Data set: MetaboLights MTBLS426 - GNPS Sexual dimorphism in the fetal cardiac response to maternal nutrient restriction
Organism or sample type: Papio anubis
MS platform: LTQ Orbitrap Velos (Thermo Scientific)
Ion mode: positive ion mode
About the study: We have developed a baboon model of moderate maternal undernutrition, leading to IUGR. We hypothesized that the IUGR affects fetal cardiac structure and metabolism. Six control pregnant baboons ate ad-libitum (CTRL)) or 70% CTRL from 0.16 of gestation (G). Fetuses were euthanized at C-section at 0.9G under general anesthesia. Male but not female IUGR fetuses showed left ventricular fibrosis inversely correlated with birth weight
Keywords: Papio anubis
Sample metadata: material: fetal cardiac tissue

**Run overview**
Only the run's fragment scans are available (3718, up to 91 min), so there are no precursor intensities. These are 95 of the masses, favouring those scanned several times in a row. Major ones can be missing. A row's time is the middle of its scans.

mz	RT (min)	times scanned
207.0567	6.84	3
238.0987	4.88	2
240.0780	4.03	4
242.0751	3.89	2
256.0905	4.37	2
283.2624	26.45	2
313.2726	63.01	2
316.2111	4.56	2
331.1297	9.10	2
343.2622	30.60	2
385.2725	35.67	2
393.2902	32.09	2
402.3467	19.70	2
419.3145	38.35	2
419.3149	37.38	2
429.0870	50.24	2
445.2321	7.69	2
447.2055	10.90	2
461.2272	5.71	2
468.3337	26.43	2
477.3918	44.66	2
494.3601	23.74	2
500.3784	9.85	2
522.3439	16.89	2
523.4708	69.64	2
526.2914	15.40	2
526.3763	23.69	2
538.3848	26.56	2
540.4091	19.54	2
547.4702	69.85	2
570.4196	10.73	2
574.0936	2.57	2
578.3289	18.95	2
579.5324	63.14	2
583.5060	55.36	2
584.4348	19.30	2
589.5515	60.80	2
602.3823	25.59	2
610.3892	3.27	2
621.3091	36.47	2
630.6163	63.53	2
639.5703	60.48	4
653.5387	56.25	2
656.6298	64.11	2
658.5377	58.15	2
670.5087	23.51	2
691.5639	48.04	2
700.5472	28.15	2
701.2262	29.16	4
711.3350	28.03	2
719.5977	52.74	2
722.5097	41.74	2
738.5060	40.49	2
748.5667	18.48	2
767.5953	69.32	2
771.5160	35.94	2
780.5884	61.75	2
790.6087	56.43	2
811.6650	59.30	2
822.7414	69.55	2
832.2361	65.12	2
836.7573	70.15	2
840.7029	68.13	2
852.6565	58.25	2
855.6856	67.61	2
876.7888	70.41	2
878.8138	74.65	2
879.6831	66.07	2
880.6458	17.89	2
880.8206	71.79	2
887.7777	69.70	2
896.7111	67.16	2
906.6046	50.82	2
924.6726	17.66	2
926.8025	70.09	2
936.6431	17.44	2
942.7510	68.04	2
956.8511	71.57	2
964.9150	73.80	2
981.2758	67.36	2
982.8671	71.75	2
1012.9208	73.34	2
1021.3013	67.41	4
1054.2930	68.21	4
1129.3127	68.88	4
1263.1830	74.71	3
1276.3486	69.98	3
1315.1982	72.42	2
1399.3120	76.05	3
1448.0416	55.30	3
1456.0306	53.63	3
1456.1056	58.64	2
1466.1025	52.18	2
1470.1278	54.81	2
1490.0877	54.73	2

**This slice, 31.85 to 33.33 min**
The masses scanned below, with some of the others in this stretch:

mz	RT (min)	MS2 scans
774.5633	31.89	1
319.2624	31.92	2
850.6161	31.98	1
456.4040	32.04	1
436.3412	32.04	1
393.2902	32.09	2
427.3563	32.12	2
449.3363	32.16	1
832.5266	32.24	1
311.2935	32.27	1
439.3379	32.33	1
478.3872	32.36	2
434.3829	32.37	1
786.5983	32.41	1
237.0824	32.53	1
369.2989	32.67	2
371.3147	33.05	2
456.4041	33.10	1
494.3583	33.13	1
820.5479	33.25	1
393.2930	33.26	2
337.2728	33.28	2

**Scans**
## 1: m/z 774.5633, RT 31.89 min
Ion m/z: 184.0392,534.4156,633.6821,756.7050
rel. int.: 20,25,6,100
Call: Ion formula probably C42H81NO9P+. Some main peaks are unassigned, so the spectrum may be mixed.

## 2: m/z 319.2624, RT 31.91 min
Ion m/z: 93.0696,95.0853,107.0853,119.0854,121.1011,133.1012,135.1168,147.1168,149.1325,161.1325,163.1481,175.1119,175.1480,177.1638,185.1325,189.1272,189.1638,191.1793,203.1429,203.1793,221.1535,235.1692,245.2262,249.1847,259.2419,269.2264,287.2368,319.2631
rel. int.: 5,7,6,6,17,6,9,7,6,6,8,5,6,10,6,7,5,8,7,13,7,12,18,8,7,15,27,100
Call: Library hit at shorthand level: FA 20:4 methyl ester | C21H34O2 | [M+H]+. Compound class: fatty acid ester.
Annotated peaks:
- 93.0696 C7H9+
- 95.0853 C7H11+
- 107.0853 C8H11+
- 119.0854 C9H11+
- 121.1011 C9H13+
- 133.1012 C10H13+
- 135.1168 C10H15+
- 147.1168 C11H15+
- 149.1325 C11H17+
- 161.1325 C12H17+
- 163.1481 C12H19+
- 175.1119 C12H15O+
- 175.1480 C13H19+
- 177.1638 C13H21+
- 189.1272 C13H17O+
- 189.1638 C14H21+
- 191.1793 C14H23+
- 203.1429 C14H19O+
- 203.1793 C15H23+
- 221.1535 C14H21O2+
- 235.1692 C15H23O2+
- 245.2262 C18H29+
- 249.1847 C16H25O2+
- 259.2419 C19H31+
- 269.2264 C20H29+
- 287.2368 C20H31O+
- 319.2631 C21H35O2+ precursor

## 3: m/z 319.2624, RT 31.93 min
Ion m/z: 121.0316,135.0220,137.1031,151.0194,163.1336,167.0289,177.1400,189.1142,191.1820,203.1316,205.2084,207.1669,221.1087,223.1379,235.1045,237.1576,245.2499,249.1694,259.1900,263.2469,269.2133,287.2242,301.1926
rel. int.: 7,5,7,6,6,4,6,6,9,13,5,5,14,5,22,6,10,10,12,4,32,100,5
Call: Composition C21H35O2+; not identified further. This scan alone may not settle the call. Some main peaks are unassigned, so the spectrum may be mixed.

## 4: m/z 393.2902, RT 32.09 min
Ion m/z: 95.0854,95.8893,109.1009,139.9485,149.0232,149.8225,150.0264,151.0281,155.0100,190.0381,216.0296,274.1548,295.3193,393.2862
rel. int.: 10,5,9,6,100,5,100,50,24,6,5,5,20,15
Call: Low-mass fragments fit 109.1009 C8H13+, 95.0854 C7H11+.

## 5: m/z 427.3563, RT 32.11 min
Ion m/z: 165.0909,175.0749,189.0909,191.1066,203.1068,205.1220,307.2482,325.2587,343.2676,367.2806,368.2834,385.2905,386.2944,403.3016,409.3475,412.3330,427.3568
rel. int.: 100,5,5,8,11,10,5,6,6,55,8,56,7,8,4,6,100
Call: Ion formula probably C29H47O2+. This scan alone may not settle the call.
Possible structures for C29H46O2 [M+H]+ (probability):
- 0.30 CC(C)=CCCC(C)=CCCC(C)CCCC1(C)CCc2c(C)c(O)c(C)c(C)c2O1
- 0.70 not listed
Annotated peaks:
- 165.0909 C10H13O2+
- 175.0749 C11H11O2+
- 189.0909 C12H13O2+
- 191.1066 C12H15O2+
- 203.1068 C13H15O2+
- 205.1220 C13H17O2+
- 409.3475 C29H45O+
- 427.3568 C29H47O2+ precursor

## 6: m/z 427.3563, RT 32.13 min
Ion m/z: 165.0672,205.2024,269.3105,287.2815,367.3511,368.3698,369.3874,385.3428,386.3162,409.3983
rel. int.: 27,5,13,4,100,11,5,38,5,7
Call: Ion formula probably C29H47O2+. This scan alone may not settle the call. Some main peaks are unassigned, so the spectrum may be mixed.

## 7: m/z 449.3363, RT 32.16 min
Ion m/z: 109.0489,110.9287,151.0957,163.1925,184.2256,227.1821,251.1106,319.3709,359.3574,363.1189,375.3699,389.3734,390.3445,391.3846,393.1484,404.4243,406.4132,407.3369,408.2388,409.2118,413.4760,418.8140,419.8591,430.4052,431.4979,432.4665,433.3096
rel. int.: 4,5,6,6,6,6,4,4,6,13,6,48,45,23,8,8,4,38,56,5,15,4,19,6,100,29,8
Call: Ion formula probably C29H46NaO2+. Another ion of the same compound would help confirm this. Some main peaks are unassigned, so the spectrum may be mixed.

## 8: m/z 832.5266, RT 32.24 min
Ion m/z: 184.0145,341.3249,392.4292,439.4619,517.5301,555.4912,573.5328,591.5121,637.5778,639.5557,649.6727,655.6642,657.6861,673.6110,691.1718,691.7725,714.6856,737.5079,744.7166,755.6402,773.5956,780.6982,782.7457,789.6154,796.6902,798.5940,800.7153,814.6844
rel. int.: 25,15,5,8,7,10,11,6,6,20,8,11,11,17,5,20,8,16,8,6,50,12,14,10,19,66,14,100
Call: Ion formula probably C43H79NO12P+. This scan alone may not settle the call. Some main peaks are unassigned, so the spectrum may be mixed.

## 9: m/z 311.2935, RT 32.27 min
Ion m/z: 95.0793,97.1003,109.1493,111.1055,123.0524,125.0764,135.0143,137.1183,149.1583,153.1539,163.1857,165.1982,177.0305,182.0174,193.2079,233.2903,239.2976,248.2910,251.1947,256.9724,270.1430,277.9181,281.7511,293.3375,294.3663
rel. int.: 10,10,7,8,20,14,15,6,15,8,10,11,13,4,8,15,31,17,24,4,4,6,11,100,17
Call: Ion formula probably C20H39O2+. Some main peaks are unassigned, so the spectrum may be mixed.

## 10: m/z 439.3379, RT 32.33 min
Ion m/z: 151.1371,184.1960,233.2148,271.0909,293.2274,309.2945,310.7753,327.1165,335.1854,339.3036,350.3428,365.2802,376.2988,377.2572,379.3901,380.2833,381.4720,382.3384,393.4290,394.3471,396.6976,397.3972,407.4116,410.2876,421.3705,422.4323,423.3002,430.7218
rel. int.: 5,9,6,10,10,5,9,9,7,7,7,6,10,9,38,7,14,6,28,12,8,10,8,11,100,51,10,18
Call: Composition C24H48NaO5+; not identified further. Another ion of the same compound would help confirm this.

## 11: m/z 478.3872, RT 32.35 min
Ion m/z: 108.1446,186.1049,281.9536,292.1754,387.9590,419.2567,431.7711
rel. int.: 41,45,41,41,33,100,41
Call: Ion formula probably C29H52NO4+.

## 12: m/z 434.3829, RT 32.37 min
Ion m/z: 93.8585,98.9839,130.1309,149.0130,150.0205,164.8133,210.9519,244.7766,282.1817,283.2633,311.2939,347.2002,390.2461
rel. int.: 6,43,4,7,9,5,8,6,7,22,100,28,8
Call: Ion C24H52NO5+, likely [M+NH4]+ of C24H48O5; structure open. Some main peaks are unassigned, so the spectrum may be mixed.

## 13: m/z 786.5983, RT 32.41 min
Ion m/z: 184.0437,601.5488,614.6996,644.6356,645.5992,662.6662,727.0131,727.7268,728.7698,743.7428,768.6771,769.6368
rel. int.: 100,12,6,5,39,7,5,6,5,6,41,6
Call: Ion formula probably C44H85NO8P+. Class: Glycerophospholipids.
Annotated peaks:
- 644.6356 C43H82NO2+

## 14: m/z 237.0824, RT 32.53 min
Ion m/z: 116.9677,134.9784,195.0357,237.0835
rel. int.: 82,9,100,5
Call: Reads as inorganic or metal-containing ion.

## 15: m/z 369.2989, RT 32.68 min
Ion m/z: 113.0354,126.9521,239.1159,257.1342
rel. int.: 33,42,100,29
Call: Composition C22H41O4+; not identified further. This scan alone may not settle the call. Some main peaks are unassigned, so the spectrum may be mixed.

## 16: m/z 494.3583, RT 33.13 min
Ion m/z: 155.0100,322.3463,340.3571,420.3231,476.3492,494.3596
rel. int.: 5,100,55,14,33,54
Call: Lipid LPE O-20:1 (C25H52NO6P, [M+H]+); chains and positions are not fixed.
Annotated peaks:
- 155.0100 C3H8O5P+
- 322.3463 C22H44N+
- 340.3571 C22H46NO+
- 420.3231 C22H47NO4P+
- 476.3492 C25H51NO5P+
- 494.3596 C25H53NO6P+ precursor

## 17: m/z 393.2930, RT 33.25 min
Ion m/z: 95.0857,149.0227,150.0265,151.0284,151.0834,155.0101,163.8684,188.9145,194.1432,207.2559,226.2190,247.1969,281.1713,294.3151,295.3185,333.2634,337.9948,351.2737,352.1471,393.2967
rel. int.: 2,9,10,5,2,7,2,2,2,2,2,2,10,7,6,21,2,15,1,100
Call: Mass differences fit H3PO4 to 295.3185. Low-mass fragments fit 95.0857 C7H11+.

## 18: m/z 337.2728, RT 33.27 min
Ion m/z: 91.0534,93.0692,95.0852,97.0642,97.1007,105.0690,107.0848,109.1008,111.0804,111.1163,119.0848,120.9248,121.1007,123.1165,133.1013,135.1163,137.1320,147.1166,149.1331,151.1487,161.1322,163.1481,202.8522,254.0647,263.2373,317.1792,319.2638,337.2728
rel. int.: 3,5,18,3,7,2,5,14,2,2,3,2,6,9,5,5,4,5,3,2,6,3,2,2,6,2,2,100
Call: Likely the lipid MG 18:2 (C21H38O4, [M+H-H2O]+).
Annotated peaks:
- 91.0534 C7H7+
- 93.0692 C7H9+
- 95.0852 C7H11+
- 97.0642 C6H9O+
- 97.1007 C7H13+
- 105.0690 C8H9+
- 107.0848 C8H11+
- 109.1008 C8H13+
- 111.0804 C7H11O+
- 111.1163 C8H15+
- 119.0848 C9H11+
- 121.1007 C9H13+
- 123.1165 C9H15+
- 133.1013 C10H13+
- 135.1163 C10H15+
- 137.1320 C10H17+
- 147.1166 C11H15+
- 149.1331 C11H17+
- 151.1487 C11H19+
- 161.1322 C12H17+
- 163.1481 C12H19+
- 263.2373 C18H31O+
- 319.2638 C21H35O2+
- 337.2728 C21H37O3+ precursor

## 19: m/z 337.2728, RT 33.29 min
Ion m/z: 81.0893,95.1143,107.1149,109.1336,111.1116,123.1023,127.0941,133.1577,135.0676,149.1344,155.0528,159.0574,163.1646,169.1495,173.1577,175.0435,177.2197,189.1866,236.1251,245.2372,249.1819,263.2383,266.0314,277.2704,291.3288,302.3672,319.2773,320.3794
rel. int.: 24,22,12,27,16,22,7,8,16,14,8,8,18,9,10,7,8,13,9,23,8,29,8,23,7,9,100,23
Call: Ion formula probably C21H37O3+. Some main peaks are unassigned, so the spectrum may be mixed.

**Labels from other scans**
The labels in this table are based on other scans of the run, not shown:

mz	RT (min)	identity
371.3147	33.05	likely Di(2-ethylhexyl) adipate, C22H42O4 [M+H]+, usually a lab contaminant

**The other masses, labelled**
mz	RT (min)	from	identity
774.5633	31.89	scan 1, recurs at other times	tentatively C42H81NO9P+ (the spectrum may be mixed) (perhaps background, or a peak's tail)
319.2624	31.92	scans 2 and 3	putatively FA 20:4 methyl ester, C21H34O2 [M+H]+
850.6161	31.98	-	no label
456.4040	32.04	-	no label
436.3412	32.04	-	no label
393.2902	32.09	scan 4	no label
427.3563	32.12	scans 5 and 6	tentatively C29H47O2+
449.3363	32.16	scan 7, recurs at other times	tentatively C29H46NaO2+ (the spectrum may be mixed) (perhaps background, or a peak's tail)
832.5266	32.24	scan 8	tentatively C43H79NO12P+ (the spectrum may be mixed)
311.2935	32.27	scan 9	tentatively C20H39O2+ (the spectrum may be mixed)
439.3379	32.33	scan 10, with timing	probably [M+Na]+ of the molecule that gives 434.3829 (C24H48O5)
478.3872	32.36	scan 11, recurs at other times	tentatively C29H52NO4+ (perhaps background, or a peak's tail)
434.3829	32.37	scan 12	probably C24H48O5 [M+NH4]+ (the spectrum may be mixed)
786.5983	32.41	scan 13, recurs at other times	tentatively C44H85NO8P+ (perhaps background, or a peak's tail)
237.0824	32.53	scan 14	probably an inorganic or metal-containing ion
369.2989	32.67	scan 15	probably C22H41O4+ (the spectrum may be mixed)
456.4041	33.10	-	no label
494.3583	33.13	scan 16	LPE O-20:1, C25H52NO6P [M+H]+
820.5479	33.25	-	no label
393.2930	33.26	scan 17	no label
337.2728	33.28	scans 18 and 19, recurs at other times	likely MG 18:2, C21H38O4 [M+H-H2O]+ (perhaps background, or a peak's tail)

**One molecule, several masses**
- At 32.37 min, 2 masses probably come from one molecule, C24H48O5: 434.3829 [M+NH4]+ and 439.3379 [M+Na]+.